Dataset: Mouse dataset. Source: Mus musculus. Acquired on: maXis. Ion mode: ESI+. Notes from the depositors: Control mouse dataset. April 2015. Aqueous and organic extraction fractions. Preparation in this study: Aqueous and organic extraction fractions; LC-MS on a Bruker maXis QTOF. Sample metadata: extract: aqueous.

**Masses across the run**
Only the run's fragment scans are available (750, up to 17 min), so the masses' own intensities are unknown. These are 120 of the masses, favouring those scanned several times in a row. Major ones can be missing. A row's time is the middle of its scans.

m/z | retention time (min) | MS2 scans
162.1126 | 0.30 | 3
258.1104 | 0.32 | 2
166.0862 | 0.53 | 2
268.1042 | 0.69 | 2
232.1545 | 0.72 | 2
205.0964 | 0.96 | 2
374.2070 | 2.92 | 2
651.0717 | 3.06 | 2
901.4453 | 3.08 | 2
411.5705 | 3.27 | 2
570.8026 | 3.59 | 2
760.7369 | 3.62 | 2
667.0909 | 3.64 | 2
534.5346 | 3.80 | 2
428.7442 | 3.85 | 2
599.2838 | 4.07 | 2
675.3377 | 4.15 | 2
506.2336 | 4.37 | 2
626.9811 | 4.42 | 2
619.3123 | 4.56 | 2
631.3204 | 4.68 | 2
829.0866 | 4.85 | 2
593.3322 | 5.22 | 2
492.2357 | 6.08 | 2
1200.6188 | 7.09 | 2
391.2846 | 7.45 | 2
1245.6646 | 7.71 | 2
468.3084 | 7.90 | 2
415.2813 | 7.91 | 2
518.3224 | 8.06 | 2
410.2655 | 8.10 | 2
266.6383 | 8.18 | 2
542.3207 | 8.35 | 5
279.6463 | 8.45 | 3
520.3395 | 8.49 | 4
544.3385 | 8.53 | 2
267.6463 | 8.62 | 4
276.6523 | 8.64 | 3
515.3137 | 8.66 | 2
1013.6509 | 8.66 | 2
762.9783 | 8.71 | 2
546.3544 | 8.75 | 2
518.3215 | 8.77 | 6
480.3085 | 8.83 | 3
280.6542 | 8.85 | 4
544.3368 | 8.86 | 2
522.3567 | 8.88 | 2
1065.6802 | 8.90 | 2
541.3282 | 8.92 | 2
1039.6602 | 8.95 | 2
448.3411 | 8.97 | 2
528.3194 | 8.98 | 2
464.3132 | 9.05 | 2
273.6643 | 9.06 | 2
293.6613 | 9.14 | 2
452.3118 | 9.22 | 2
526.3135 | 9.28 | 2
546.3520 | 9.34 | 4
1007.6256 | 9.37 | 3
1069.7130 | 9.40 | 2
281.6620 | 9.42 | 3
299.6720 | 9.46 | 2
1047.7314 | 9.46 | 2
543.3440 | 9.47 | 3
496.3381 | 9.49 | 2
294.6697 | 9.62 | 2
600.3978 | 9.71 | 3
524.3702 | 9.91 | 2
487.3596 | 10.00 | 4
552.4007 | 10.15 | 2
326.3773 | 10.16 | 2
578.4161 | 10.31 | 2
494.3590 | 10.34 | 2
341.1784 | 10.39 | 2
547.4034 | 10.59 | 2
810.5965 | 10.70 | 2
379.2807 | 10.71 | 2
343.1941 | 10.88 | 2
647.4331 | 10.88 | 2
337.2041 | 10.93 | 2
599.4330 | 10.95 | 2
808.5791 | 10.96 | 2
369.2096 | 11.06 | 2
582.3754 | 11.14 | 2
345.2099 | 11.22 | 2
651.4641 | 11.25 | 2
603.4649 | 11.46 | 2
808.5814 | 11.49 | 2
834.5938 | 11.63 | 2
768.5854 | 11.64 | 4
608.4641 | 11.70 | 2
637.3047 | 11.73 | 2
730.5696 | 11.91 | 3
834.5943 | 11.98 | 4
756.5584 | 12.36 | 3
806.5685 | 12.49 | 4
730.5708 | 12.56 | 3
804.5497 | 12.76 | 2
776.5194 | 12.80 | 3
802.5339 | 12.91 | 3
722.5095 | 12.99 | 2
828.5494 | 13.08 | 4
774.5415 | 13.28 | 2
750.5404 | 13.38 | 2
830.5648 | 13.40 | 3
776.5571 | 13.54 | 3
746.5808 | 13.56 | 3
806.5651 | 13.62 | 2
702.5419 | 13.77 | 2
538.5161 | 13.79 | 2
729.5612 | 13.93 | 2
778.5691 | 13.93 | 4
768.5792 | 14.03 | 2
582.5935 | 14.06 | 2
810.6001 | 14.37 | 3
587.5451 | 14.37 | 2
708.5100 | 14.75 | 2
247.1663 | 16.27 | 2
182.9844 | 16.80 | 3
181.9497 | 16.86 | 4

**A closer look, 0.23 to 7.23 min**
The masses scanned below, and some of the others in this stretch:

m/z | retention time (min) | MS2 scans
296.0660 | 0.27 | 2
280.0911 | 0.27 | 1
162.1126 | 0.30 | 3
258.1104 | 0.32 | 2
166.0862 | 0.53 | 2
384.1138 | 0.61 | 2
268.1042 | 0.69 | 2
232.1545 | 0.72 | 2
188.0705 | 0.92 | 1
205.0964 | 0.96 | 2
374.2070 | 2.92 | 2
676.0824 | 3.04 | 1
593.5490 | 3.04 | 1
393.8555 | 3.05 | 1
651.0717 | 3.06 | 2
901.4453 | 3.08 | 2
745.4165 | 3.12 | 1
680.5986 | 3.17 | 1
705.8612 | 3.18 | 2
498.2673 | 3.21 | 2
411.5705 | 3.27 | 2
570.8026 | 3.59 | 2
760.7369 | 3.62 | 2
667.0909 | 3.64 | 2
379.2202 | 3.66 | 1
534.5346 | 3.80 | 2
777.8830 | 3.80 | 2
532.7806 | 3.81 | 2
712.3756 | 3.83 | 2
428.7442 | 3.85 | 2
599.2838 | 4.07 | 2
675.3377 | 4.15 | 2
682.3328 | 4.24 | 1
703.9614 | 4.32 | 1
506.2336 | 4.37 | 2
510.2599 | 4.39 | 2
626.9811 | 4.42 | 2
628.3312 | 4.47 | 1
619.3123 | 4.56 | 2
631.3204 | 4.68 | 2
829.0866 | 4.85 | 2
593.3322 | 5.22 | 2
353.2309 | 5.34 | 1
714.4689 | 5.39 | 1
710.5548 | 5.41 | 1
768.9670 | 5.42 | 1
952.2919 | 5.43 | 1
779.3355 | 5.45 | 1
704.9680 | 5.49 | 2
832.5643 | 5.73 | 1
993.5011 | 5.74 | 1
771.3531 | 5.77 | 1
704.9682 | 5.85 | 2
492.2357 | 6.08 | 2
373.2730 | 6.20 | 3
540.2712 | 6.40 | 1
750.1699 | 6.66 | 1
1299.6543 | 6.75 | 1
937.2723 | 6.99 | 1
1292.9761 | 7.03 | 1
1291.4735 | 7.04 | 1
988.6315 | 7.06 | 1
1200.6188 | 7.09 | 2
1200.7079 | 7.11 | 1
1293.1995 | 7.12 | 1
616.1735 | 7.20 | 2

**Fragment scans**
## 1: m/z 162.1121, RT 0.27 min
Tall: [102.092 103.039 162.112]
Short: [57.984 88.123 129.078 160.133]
The ion is C7H16NO3+. Confidence 1.00. Class: Organonitrogen compounds.
Assigned peaks:
102.092 = C5H12NO+
103.039 = C4H7O3+
162.112 = C7H16NO3+ precursor

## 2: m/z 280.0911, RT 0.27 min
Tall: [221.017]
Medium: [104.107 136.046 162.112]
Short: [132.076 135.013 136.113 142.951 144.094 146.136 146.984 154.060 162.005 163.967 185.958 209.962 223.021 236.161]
[M+Na]+ of C8H20NO6P; best candidate, uncertain: Glycero-3-phosphocholine, C[N+](C)(C)CCOP(=O)([O-])OCC(O)CO. This scan alone may not settle the call. Confidence 0.54.
Ranked candidates for C8H20NO6P [M+Na]+:
0.54 Glycero-3-phosphocholine, C[N+](C)(C)CCOP(=O)([O-])OCC(O)CO
0.08 beta-glycerylphosphocholine, C[N+](C)(C)CCOP(=O)([O-])OC(CO)CO
0.38 none of these
Assigned peaks:
104.107 = C5H14NO+
146.984 = C4H4O4P+
162.112 = C7H16NO3+
221.017 = C5H11NaO6P+

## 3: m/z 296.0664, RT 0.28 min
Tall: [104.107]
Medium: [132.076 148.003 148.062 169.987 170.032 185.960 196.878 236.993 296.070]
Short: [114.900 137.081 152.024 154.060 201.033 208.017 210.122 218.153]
Appears at about the same time as scan 2, and together they fit one molecule, C8H20NO6P, as [M+Na]+ there and [M+K]+ here. Likely Glycero-3-phosphocholine, C[N+](C)(C)CCOP(=O)([O-])OCC(O)CO (C8H20NO6P, [M+K]+). This scan alone may not settle the call. Confidence 0.80.
Ranked candidates for C8H20NO6P [M+K]+:
0.80 Glycero-3-phosphocholine, C[N+](C)(C)CCOP(=O)([O-])OCC(O)CO
0.20 none of these
Assigned peaks:
104.107 = C5H14NO+ choline
236.993 = C5H11KO6P+
296.070 = C8H20KNO6P+ precursor

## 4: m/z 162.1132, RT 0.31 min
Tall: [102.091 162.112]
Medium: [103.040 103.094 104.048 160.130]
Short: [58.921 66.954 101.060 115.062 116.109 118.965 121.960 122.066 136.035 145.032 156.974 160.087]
The ion is C7H16NO3+. Confidence 0.91.
Assigned peaks:
101.060 = C5H9O2+
102.091 = C5H12NO+
103.040 = C4H7O3+
116.109 = C6H14NO+
162.112 = C7H16NO3+ precursor

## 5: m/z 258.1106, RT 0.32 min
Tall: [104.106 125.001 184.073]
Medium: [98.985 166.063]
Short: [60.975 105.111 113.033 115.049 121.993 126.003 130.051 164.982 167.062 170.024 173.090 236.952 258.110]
Appears at about the same time as scan 3, and the two masses fit one molecule, C8H20NO6P, as [M+K]+ there and [M+H]+ here. The ion is then C8H21NO6P+.
Assigned peaks:
98.985 = H4O4P+
104.106 = C5H14NO+
125.001 = C2H6O4P+
166.063 = C5H13NO3P+
258.110 = C8H21NO6P+ precursor

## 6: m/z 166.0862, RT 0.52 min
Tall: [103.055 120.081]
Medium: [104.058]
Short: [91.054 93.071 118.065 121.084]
Level 2: Phenylalanine | C9H11NO2 | [M+H]+ | NC(Cc1ccccc1)C(=O)O. Compound class: Organic acids and derivatives / Carboxylic acids and derivatives.
Assigned peaks:
91.054 = C7H7+ benzyl/tropylium
93.071 = C7H9+
103.055 = C8H7+
118.065 = C8H8N+
120.081 = C8H10N+ phenylalanine immonium

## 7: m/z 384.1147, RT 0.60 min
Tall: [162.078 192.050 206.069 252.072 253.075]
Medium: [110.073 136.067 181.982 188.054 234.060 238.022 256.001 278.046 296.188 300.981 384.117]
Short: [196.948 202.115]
Likely S-N6-succinyladenosine, O=C(O)CC(Nc1ncnc2c1ncn2C1OC(CO)C(O)C1O)C(=O)O (C14H17N5O8, [M+H]+). Confidence 0.78.
Ranked candidates for C14H17N5O8 [M+H]+:
0.78 S-N6-succinyladenosine, O=C(O)CC(Nc1ncnc2c1ncn2C1OC(CO)C(O)C1O)C(=O)O
0.22 none of these
Assigned peaks:
206.069 = C8H8N5O2+
238.022 = C7H4N5O5+
384.117 = C14H18N5O8+ precursor

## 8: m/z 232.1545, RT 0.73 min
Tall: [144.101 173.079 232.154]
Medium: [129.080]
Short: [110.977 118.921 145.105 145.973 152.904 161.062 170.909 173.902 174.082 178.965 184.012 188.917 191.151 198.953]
Tentative composition C11H22NO4+. Confidence 0.84.
Assigned peaks:
144.101 = C7H14NO2+
173.079 = C8H13O4+
232.154 = C11H22NO4+ precursor

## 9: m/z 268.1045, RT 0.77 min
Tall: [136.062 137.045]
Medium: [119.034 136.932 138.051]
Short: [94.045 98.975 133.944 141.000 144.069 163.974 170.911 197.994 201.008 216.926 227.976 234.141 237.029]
Ion C10H14N5O4+, likely [M+H]+ of C10H13N5O4; structure open. Confidence 0.94. Class: Purine nucleosides.
Assigned peaks:
136.062 = C5H6N5+
137.045 = C5H5N4O+

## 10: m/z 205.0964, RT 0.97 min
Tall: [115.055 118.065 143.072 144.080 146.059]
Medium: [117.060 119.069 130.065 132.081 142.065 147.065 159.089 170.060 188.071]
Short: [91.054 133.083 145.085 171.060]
Putatively Tryptophan (C11H12N2O2, [M+H]+): [nH]1cc(CC(N)C(=O)O)c2ccccc12.
Assigned peaks:
91.054 = C7H7+
115.055 = C9H7+
118.065 = C8H8N+
130.065 = C9H8N+ indolylmethyl (quinolinium)
132.081 = C9H10N+
142.065 = C10H8N+
144.080 = C10H10N+
146.059 = C9H8NO+
170.060 = C11H8NO+
188.071 = C11H10NO2+

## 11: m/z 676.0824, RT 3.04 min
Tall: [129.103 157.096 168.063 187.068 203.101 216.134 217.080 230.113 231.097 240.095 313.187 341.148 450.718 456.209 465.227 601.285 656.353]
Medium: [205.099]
Unknown.

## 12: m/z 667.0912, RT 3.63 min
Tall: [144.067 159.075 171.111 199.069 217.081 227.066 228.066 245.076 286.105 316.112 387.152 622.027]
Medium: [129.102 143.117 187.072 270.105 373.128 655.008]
No annotation.

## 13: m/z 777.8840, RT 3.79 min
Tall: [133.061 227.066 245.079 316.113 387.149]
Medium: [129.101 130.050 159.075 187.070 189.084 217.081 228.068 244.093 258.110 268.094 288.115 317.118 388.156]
Not annotated.

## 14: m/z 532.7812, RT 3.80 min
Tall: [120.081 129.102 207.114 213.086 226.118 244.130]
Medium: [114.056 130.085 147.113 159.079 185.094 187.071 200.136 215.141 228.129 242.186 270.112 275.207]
Fragments with one fitting formula: 120.081 C8H10N+, 114.056 C5H8NO2+. Possible markers: 120.081 (phenylalanine immonium).

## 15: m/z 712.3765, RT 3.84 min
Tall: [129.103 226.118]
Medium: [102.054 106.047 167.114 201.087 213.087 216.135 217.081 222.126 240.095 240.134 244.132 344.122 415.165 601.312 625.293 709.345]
Fragments with one fitting formula: 102.054 C4H8NO2+.

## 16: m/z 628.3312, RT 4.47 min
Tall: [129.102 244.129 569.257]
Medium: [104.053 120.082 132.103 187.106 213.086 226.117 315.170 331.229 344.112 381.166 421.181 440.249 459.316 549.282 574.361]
Losses from the precursor: C3H9N to 569.257. Fragments with one fitting formula: 132.103 C6H14NO2+.

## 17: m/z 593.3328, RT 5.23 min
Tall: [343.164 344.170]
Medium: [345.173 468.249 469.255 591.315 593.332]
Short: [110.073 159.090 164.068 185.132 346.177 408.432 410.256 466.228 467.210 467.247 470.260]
Ion C33H45N4O6+, likely [M+H]+ of C33H44N4O6; structure open. Confidence 0.84.
Ranked candidates for C33H44N4O6 [M+H]+:
0.12 CCC1=C(C)C(=O)NC1CC1=NC(=Cc2[nH]c(CC3NC(=O)C(CC)C3C)c(C)c2CCC(=O)O)C(CCC(=O)O)=C1C (in silico)
0.04 CCC=C(C)C(Cc1[nH]c(C=C2N=C(CC3NC(=O)C(C)=C3CC)C(C)=C2CCC(=O)O)c(CCC(=O)O)c1C)NC=O
0.84 none of these
Assigned peaks:
468.249 = C26H34N3O5+
469.255 = C28H37O6+
593.332 = C33H45N4O6+ precursor

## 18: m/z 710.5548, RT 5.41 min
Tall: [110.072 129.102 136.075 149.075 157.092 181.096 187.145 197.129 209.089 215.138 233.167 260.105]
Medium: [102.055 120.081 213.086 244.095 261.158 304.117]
Fragments with one fitting formula: 120.081 C8H10N+, 102.055 C4H8NO2+. Possible markers: 120.081 (phenylalanine immonium).

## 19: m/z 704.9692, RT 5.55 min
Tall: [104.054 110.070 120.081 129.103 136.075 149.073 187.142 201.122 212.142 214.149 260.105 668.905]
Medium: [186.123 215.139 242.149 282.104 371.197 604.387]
Fragments with one fitting formula: 120.081 C8H10N+. Possible markers: 120.081 (phenylalanine immonium).

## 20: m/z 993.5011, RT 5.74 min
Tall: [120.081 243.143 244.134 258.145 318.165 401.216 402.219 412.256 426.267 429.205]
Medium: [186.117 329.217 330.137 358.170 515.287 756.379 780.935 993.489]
Fragments with one fitting formula: 120.081 C8H10N+. Possible markers: 120.081 (phenylalanine immonium).

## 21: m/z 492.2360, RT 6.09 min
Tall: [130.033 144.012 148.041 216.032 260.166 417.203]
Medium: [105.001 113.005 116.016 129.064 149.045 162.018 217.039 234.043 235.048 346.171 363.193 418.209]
Ion C21H38N3O8S+, likely [M+H]+ of C21H37N3O8S; structure open. Confidence 0.92.
Ranked candidates for C21H37N3O8S [M+H]+:
0.11 CCCCCCCCOC(=O)CCSCC(NC(=O)CCC(N)C(=O)O)C(=O)NCC(=O)O (in silico)
0.06 CCCCC(CC)COC(=O)CCSCC(NC(=O)CCC(N)C(=O)O)C(=O)NCC(=O)O (in silico)
0.83 none of these
Assigned peaks:
105.001 = C3H5O2S+
113.005 = C5H5OS+
116.016 = C4H6NOS+
129.064 = C5H9N2O2+
130.033 = C5H8NOS+
144.012 = C5H6NO2S+
148.041 = C5H10NO2S+
216.032 = C8H10NO4S+
234.043 = C8H12NO5S+
417.203 = C19H33N2O6S+

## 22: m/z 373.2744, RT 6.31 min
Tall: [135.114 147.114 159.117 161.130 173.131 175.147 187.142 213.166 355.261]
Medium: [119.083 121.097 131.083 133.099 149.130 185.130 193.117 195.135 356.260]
The ion is C24H37O3+. Some main peaks are unassigned, so the spectrum may be mixed.

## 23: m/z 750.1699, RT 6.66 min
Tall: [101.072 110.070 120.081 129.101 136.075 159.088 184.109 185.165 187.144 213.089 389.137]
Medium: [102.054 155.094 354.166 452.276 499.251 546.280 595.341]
Fragments with one fitting formula: 102.054 C4H8NO2+, 101.072 C4H9N2O+.

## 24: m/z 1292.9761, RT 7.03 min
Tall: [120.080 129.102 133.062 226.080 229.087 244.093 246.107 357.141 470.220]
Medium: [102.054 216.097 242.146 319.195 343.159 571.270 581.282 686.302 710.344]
Fragments with one fitting formula: 102.054 C4H8NO2+.

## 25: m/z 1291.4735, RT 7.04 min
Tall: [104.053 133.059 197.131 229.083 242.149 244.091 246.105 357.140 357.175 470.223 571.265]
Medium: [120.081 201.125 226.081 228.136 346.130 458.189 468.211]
Fragments with one fitting formula: 120.081 C8H10N+. Possible markers: 120.081 (phenylalanine immonium).

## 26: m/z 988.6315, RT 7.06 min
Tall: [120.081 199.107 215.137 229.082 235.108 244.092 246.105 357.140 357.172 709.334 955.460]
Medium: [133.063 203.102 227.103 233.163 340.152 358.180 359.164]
Unknown.

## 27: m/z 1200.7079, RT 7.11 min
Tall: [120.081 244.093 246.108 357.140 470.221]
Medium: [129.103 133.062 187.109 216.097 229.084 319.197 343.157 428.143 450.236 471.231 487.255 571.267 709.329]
Fragments with one fitting formula: 129.103 C6H13N2O+, 120.081 C8H10N+. Possible markers: 120.081 (phenylalanine immonium).

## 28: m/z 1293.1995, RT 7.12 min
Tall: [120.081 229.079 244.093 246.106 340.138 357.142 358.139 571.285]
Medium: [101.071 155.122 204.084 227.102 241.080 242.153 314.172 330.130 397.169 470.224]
Fragments with one fitting formula: 120.081 C8H10N+, 101.071 C4H9N2O+. Possible markers: 120.081 (phenylalanine immonium).

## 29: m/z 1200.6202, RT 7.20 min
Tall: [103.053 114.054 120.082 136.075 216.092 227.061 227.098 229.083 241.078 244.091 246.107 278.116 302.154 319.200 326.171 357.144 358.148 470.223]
Not annotated.

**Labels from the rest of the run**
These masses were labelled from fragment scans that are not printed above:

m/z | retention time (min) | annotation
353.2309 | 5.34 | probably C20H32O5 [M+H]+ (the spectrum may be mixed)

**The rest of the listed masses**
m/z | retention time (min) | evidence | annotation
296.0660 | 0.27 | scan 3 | likely Glycero-3-phosphocholine, C8H20NO6P [M+K]+
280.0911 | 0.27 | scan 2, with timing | probably [M+Na]+ of the molecule that gives 296.0660 (likely Glycero-3-phosphocholine)
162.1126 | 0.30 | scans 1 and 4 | C7H16NO3+
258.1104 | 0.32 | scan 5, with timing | probably [M+H]+ of the molecule that gives 296.0660 (likely Glycero-3-phosphocholine)
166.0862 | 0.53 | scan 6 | putatively Phenylalanine, C9H11NO2 [M+H]+
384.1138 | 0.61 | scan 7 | likely S-N6-succinyladenosine, C14H17N5O8 [M+H]+
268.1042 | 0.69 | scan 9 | probably C10H13N5O4 [M+H]+
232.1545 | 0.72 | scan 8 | tentatively C11H22NO4+
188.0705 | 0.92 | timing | probably [M+H-NH3]+ of the molecule that gives 205.0964 (putatively Tryptophan)
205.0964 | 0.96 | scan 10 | putatively Tryptophan, C11H12N2O2 [M+H]+
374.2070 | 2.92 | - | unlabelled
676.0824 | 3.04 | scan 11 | unlabelled
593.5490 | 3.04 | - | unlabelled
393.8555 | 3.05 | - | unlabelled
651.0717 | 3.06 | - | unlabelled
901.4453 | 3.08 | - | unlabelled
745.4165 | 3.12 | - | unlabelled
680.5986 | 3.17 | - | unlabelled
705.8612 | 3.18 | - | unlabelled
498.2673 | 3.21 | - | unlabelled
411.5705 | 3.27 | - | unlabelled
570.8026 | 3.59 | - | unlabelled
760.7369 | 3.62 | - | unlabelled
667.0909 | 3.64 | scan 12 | unlabelled
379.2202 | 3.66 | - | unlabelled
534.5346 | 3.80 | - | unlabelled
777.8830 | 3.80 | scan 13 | unlabelled
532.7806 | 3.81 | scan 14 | unlabelled
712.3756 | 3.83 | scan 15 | unlabelled
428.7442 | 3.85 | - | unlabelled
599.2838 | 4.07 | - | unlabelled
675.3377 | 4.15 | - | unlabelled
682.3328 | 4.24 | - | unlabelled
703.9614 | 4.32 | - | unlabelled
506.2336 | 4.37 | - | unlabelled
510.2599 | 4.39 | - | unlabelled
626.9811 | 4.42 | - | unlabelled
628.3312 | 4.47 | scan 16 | unlabelled
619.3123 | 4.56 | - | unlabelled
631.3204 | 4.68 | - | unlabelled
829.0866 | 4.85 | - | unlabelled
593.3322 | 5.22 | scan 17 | probably C33H44N4O6 [M+H]+
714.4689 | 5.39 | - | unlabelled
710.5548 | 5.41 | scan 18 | unlabelled
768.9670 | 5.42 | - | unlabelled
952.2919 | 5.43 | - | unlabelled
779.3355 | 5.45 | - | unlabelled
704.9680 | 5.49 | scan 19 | unlabelled
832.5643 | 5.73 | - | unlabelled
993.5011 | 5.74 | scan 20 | unlabelled
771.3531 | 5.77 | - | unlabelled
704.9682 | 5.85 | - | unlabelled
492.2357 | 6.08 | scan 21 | probably C21H37N3O8S [M+H]+
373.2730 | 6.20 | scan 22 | probably C24H37O3+ (the spectrum may be mixed)
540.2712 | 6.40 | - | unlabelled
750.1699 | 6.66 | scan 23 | unlabelled
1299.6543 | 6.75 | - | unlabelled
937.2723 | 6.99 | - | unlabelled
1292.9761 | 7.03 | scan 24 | unlabelled
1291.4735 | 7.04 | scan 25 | unlabelled
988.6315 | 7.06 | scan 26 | unlabelled
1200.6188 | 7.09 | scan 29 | unlabelled
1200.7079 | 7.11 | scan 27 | unlabelled
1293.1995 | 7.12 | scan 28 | unlabelled
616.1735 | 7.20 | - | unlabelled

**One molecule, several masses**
- At 0.27 min, 3 masses probably come from one molecule, likely Glycero-3-phosphocholine (C8H20NO6P): 296.0660 [M+K]+, 258.1104 [M+H]+ and 280.0911 [M+Na]+.
- At 0.96 min, 2 masses probably come from one molecule, putatively Tryptophan (C11H12N2O2): 205.0964 [M+H]+ and 188.0705 [M+H-NH3]+.